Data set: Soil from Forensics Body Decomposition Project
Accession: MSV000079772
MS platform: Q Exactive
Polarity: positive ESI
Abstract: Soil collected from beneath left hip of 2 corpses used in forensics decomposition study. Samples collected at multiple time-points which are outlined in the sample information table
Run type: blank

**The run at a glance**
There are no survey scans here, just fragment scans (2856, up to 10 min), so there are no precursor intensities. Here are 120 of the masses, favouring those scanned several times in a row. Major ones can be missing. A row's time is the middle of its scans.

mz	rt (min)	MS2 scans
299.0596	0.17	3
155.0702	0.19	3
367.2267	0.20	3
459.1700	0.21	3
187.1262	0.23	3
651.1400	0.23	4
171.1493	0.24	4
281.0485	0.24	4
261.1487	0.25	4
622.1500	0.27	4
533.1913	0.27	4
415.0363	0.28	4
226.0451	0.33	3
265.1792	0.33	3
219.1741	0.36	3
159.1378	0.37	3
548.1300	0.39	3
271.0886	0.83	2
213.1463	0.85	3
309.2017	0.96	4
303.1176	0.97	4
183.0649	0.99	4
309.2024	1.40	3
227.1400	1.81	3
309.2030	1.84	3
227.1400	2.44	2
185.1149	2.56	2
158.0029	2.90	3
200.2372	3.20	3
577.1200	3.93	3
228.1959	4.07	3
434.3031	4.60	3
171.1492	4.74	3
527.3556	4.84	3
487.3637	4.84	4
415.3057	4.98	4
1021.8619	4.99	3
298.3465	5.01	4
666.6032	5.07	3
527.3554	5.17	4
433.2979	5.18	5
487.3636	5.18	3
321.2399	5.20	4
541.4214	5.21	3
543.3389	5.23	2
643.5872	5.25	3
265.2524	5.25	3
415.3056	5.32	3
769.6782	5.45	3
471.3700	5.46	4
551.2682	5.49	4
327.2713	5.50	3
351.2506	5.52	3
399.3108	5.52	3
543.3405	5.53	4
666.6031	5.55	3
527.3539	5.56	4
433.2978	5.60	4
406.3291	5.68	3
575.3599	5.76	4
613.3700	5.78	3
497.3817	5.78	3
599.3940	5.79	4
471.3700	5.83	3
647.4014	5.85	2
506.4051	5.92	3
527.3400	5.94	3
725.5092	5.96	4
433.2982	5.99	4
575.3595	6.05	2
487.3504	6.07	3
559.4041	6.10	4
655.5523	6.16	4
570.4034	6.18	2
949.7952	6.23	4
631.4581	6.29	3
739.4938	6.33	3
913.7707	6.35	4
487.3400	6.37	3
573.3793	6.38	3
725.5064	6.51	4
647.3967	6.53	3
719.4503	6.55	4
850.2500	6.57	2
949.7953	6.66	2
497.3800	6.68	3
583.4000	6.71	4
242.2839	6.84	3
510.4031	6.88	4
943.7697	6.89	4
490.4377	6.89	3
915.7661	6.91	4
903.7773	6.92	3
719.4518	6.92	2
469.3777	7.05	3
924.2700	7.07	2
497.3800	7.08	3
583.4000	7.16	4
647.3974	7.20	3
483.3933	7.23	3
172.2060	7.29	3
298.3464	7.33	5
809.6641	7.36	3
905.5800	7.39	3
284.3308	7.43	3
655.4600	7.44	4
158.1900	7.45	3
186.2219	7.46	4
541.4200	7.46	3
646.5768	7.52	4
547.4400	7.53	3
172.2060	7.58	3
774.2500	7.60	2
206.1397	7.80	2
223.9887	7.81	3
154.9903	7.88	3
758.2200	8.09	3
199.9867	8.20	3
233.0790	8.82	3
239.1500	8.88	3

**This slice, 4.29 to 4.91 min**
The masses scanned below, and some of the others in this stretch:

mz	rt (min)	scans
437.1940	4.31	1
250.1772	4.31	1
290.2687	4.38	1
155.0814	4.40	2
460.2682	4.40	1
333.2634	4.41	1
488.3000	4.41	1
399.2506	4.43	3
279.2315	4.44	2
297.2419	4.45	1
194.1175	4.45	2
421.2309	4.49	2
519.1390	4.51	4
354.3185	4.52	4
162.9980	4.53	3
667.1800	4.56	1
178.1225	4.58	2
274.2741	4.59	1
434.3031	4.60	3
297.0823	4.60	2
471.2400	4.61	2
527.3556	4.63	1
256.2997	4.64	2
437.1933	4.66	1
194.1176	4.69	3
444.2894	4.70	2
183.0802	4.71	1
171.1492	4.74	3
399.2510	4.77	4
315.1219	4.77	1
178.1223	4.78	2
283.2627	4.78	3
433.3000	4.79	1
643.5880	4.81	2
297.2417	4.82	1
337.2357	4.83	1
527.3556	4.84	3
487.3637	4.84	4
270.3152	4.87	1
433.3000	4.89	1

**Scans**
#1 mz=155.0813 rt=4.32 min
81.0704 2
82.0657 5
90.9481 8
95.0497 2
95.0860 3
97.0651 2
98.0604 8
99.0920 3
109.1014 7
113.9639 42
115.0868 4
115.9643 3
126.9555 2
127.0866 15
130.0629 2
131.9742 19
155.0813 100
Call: Best ion formula, uncertain: C7H11N2O2+.

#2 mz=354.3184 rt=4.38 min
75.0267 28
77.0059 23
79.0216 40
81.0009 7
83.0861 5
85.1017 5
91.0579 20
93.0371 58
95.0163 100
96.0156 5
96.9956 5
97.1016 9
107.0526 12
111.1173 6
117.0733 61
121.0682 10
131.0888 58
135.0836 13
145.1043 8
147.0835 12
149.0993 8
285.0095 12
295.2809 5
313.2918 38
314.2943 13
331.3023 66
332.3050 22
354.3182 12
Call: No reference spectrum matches. Formula: undetermined. Fragments with one fitting formula: 111.1173 C8H15+, 97.1016 C7H13+, 85.1017 C6H13+, 83.0861 C6H11+.

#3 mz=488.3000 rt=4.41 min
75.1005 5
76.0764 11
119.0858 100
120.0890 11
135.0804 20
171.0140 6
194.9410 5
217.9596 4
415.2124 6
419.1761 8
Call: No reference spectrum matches. Formula: undetermined. Fragments with one fitting formula: 119.0858 C9H11+, 76.0764 C3H10NO+.

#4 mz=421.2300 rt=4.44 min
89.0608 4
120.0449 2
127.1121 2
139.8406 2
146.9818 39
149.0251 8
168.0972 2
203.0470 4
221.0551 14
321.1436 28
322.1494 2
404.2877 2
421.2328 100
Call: Likely Tri(butoxyethyl)phosphate, CCCCOCCOP(=O)(OCCOCCCC)OCCOCCCC (C18H39O7P, [M+Na]+). Estimated probability 0.78. Likely class: Organic phosphoric acids and derivatives. A better scan would help confirm this.
Annotated peaks:
89.0608: C4H9O2+
127.1121: C8H15O+
146.9818: C2H5NaO4P+
221.0551: C6H15NaO5P+
321.1436: C12H27NaO6P+
421.2328: C18H39NaO7P+ precursor
Structure candidates for C18H39O7P [M+Na]+, most likely first:
Tri(butoxyethyl)phosphate, CCCCOCCOP(=O)(OCCOCCCC)OCCOCCCC, p=0.78
something else, p=0.22

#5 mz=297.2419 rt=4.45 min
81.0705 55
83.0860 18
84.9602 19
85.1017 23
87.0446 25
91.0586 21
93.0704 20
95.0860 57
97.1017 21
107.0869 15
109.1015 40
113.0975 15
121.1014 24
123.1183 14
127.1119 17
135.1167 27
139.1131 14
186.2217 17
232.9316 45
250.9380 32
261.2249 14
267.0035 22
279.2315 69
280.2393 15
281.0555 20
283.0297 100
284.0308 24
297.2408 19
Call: The ion is C18H33O3+.

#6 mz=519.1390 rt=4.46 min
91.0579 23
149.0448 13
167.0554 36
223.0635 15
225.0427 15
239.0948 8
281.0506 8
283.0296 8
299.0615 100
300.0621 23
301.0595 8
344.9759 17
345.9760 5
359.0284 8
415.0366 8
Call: Reads as siloxane background ion. Estimated probability 0.95.

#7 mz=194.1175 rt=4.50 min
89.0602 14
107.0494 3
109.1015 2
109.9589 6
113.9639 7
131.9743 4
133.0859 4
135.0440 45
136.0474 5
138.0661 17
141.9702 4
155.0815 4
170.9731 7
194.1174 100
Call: The ion is C11H16NO2+. Estimated probability 0.99.
Annotated peaks:
107.0494: C7H7O+ (loss of C4H9NO)
109.1015: C8H13+ (loss of C3H3NO2)
135.0440: C8H7O2+ (loss of C3H9N)
194.1174: C11H16NO2+ precursor

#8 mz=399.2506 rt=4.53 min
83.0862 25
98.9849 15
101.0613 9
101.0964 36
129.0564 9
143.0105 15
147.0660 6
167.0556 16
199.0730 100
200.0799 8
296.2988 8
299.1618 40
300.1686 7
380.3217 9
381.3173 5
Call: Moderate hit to Tri(butoxyethyl)phosphate, O=P(OCCOCCCC)(OCCOCCCC)OCCOCCCC; C18H39O7P as [M+H]+. The formula is firmer than the structure. (Organic acids and derivatives > Organic phosphoric acids and derivatives).
Annotated peaks:
83.0862: C6H11+
98.9849: H4O4P+
101.0964: C6H13O+
143.0105: C2H8O5P+
199.0730: C6H16O5P+
299.1618: C12H28O6P+

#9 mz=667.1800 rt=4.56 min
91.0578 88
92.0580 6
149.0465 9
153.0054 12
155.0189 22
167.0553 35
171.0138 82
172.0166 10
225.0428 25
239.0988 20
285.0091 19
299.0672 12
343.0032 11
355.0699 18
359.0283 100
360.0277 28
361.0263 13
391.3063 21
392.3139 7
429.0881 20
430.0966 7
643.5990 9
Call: Reads as siloxane background ion. Estimated probability 0.95.

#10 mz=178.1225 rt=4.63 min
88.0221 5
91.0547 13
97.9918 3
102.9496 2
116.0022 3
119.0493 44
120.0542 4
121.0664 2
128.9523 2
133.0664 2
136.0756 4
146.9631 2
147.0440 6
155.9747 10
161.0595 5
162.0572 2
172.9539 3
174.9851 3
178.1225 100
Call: The ion is C11H16NO+. Estimated probability 1.00.
Annotated peaks:
91.0547: C7H7+ (loss of C4H9NO)
119.0493: C8H7O+ (loss of C3H9N)
136.0756: C8H10NO+ (loss of C3H6)
178.1225: C11H16NO+ precursor

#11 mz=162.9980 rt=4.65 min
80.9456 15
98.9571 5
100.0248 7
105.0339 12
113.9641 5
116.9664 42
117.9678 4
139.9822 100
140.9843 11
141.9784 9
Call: Reads as inorganic or metal-containing ion. Estimated probability 0.80.

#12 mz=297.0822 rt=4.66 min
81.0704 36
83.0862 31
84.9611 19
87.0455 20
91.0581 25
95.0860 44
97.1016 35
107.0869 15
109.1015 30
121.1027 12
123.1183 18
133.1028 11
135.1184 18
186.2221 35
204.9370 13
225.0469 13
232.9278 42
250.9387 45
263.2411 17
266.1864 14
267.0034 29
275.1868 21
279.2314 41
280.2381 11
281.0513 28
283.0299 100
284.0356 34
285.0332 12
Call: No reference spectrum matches. Formula: undetermined. Fragments with one fitting formula: 95.0860 C7H11+, 83.0862 C6H11+, 81.0704 C6H9+.

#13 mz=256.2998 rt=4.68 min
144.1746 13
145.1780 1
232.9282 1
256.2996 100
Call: The ion is C17H38N+. Estimated probability 1.00. Likely class: Organonitrogen compounds.
Annotated peaks:
144.1746: C9H22N+
256.2996: C17H38N+ precursor

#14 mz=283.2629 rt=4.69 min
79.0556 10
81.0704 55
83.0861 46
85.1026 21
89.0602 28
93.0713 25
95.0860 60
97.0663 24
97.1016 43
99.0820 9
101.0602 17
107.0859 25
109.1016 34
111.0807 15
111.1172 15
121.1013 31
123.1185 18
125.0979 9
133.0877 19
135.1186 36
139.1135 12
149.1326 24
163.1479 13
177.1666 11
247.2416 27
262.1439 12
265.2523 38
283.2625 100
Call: The ion is C18H35O2+. Estimated probability 1.00.
Annotated peaks:
81.0704: C6H9+
83.0861: C6H11+
95.0860: C7H11+
97.1016: C7H13+
101.0602: C5H9O2+
107.0859: C8H11+
109.1016: C8H13+
111.0807: C7H11O+
111.1172: C8H15+
121.1013: C9H13+
149.1326: C11H17+
247.2416: C18H31+ (loss of 2 H2O)
265.2523: C18H33O+ (loss of H2O)
283.2625: C18H35O2+ precursor

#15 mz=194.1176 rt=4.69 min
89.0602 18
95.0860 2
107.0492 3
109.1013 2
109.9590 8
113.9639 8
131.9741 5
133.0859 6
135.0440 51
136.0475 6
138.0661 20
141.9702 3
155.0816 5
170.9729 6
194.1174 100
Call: The ion is C11H16NO2+. Estimated probability 0.99.
Annotated peaks:
95.0860: C7H11+ (loss of C4H5NO2)
107.0492: C7H7O+ (loss of C4H9NO)
109.1013: C8H13+ (loss of C3H3NO2)
135.0440: C8H7O2+ (loss of C3H9N)
194.1174: C11H16NO2+ precursor

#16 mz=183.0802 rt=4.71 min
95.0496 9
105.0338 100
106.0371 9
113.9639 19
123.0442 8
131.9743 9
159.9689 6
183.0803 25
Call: [M+H]+ of C13H10O: Benzophenone, O=C(c1ccccc1)c1ccccc1. Estimated probability 0.95. Likely class: Benzene and substituted derivatives.
Annotated peaks:
95.0496: C6H7O+ (loss of C7H4)
105.0338: C7H5O+ benzoyl
183.0803: C13H11O+ precursor
Structure candidates for C13H10O [M+H]+, most likely first:
Benzophenone, O=C(c1ccccc1)c1ccccc1, p=0.95
something else, p=0.05

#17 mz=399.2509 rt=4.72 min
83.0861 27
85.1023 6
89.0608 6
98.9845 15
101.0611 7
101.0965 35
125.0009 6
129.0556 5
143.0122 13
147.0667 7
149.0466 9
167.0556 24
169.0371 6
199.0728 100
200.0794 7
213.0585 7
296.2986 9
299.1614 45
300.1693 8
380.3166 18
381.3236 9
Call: Tri(butoxyethyl)phosphate, CCCCOCCOP(=O)(OCCOCCCC)OCCOCCCC or a close isomer (C18H39O7P, [M+H]+). Estimated probability 0.93. Likely class: Organic phosphoric acids and derivatives.
Annotated peaks:
83.0861: C6H11+
85.1023: C6H13+
89.0608: C4H9O2+
98.9845: H4O4P+
101.0965: C6H13O+
125.0009: C2H6O4P+
129.0556: C6H9O3+
199.0728: C6H16O5P+
299.1614: C12H28O6P+
Structure candidates for C18H39O7P [M+H]+, most likely first:
Tri(butoxyethyl)phosphate, CCCCOCCOP(=O)(OCCOCCCC)OCCOCCCC, p=0.43
something else, p=0.57

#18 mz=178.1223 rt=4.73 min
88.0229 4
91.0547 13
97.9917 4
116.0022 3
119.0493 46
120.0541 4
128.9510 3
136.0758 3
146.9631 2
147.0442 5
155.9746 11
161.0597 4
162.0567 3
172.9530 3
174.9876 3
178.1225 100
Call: The ion is C11H16NO+. Estimated probability 1.00.
Annotated peaks:
91.0547: C7H7+ (loss of C4H9NO)
119.0493: C8H7O+ (loss of C3H9N)
136.0758: C8H10NO+ (loss of C3H6)
178.1225: C11H16NO+ precursor

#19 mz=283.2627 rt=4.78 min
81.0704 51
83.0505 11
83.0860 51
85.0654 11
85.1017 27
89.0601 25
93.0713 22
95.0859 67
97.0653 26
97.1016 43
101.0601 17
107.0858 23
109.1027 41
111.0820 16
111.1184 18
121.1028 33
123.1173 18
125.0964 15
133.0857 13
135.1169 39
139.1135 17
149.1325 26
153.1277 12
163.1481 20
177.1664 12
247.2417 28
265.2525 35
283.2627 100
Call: The ion is C18H35O2+. Estimated probability 1.00.
Annotated peaks:
81.0704: C6H9+
83.0860: C6H11+
85.0654: C5H9O+
85.1017: C6H13+
95.0859: C7H11+
97.0653: C6H9O+
97.1016: C7H13+
101.0601: C5H9O2+
107.0858: C8H11+
123.1173: C9H15+
125.0964: C8H13O+
135.1169: C10H15+
149.1325: C11H17+
153.1277: C10H17O+
247.2417: C18H31+ (loss of 2 H2O)
265.2525: C18H33O+ (loss of H2O)
283.2627: C18H35O2+ precursor

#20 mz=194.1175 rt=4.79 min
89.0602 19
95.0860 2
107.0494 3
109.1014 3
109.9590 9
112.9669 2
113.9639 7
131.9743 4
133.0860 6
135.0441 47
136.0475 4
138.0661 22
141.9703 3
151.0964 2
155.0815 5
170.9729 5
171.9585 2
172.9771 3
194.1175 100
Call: The ion is C11H16NO2+. Estimated probability 0.99.
Annotated peaks:
95.0860: C7H11+ (loss of C4H5NO2)
107.0494: C7H7O+ (loss of C4H9NO)
109.1014: C8H13+ (loss of C3H3NO2)
135.0441: C8H7O2+ (loss of C3H9N)
194.1175: C11H16NO2+ precursor

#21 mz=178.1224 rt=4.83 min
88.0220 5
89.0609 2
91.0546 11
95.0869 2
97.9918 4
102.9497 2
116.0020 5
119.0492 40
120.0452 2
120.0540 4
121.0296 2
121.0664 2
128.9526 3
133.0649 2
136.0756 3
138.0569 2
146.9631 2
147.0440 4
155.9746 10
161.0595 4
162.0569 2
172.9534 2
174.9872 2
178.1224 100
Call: The ion is C11H16NO+. Estimated probability 1.00.
Annotated peaks:
91.0546: C7H7+ (loss of C4H9NO)
119.0492: C8H7O+ (loss of C3H9N)
120.0452: C7H6NO+ (loss of C4H10)
133.0649: C9H9O+ (loss of C2H7N)
136.0756: C8H10NO+ (loss of C3H6)
178.1224: C11H16NO+ precursor

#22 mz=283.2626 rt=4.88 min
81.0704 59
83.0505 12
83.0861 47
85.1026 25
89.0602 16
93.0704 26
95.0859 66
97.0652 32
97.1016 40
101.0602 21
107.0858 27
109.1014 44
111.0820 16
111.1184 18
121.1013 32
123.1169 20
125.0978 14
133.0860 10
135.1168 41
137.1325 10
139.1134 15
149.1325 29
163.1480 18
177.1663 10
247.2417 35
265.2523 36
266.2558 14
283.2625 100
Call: Tentative: FA 18:1 (C18H34O2, [M+H]+). Belongs to fatty acid.
Annotated peaks:
81.0704: C6H9+
83.0861: C6H11+
93.0704: C7H9+
95.0859: C7H11+
97.0652: C6H9O+
97.1016: C7H13+
107.0858: C8H11+
109.1014: C8H13+
121.1013: C9H13+
123.1169: C9H15+
135.1168: C10H15+
137.1325: C10H17+
149.1325: C11H17+
247.2417: C18H31+ (loss of 2 H2O)
265.2523: C18H33O+ (loss of H2O)
283.2625: C18H35O2+ precursor

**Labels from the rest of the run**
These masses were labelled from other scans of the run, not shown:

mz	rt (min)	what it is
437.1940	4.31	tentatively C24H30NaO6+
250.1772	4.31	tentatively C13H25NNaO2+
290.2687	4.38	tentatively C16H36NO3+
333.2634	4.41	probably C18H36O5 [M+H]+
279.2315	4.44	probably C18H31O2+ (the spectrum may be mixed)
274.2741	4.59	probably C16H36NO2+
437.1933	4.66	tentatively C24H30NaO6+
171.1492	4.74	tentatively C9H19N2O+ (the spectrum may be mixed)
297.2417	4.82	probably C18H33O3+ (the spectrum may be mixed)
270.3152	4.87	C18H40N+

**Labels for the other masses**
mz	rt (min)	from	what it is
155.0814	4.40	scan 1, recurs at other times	tentatively C7H11N2O2+ (perhaps background, or a peak's tail)
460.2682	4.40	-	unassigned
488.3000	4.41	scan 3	unassigned
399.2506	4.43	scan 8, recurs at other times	tentatively Tri(butoxyethyl)phosphate or an isomer, C18H39O7P [M+H]+, usually a lab contaminant (perhaps background, or a peak's tail)
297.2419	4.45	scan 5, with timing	probably [M+H-2H2O]+ of the molecule that gives 333.2634 (C18H36O5)
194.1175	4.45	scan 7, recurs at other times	C11H16NO2+ (perhaps background, or a peak's tail)
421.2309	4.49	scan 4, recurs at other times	likely Tri(butoxyethyl)phosphate, C18H39O7P [M+Na]+, usually a lab contaminant (perhaps background, or a peak's tail)
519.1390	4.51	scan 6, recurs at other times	probably a siloxane background ion (perhaps background, or a peak's tail)
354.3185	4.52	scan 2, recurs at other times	unassigned (perhaps background, or a peak's tail)
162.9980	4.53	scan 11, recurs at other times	probably an inorganic or metal-containing ion (perhaps background, or a peak's tail)
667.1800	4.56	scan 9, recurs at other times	probably a siloxane background ion (perhaps background, or a peak's tail)
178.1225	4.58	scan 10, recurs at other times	C11H16NO+ (perhaps background, or a peak's tail)
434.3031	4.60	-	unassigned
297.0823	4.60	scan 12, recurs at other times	unassigned (perhaps background, or a peak's tail)
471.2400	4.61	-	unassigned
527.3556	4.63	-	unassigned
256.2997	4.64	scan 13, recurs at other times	C17H38N+ (perhaps background, or a peak's tail)
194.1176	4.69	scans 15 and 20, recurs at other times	C11H16NO2+ (perhaps background, or a peak's tail)
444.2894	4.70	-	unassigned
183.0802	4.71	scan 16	Benzophenone, C13H10O [M+H]+, usually a lab contaminant
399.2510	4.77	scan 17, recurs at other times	Tri(butoxyethyl)phosphate or an isomer, C18H39O7P [M+H]+, usually a lab contaminant (perhaps background, or a peak's tail)
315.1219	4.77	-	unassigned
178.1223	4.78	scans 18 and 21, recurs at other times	C11H16NO+ (perhaps background, or a peak's tail)
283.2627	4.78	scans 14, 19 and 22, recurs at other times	tentatively FA 18:1 or an isomer, C18H34O2 [M+H]+ (perhaps background, or a peak's tail)
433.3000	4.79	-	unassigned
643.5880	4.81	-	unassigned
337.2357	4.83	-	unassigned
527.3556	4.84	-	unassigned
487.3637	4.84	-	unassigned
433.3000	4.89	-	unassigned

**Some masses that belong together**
- At 4.41 min, 2 masses probably come from one molecule, C18H36O5: 333.2634 [M+H]+ and 297.2419 [M+H-2H2O]+.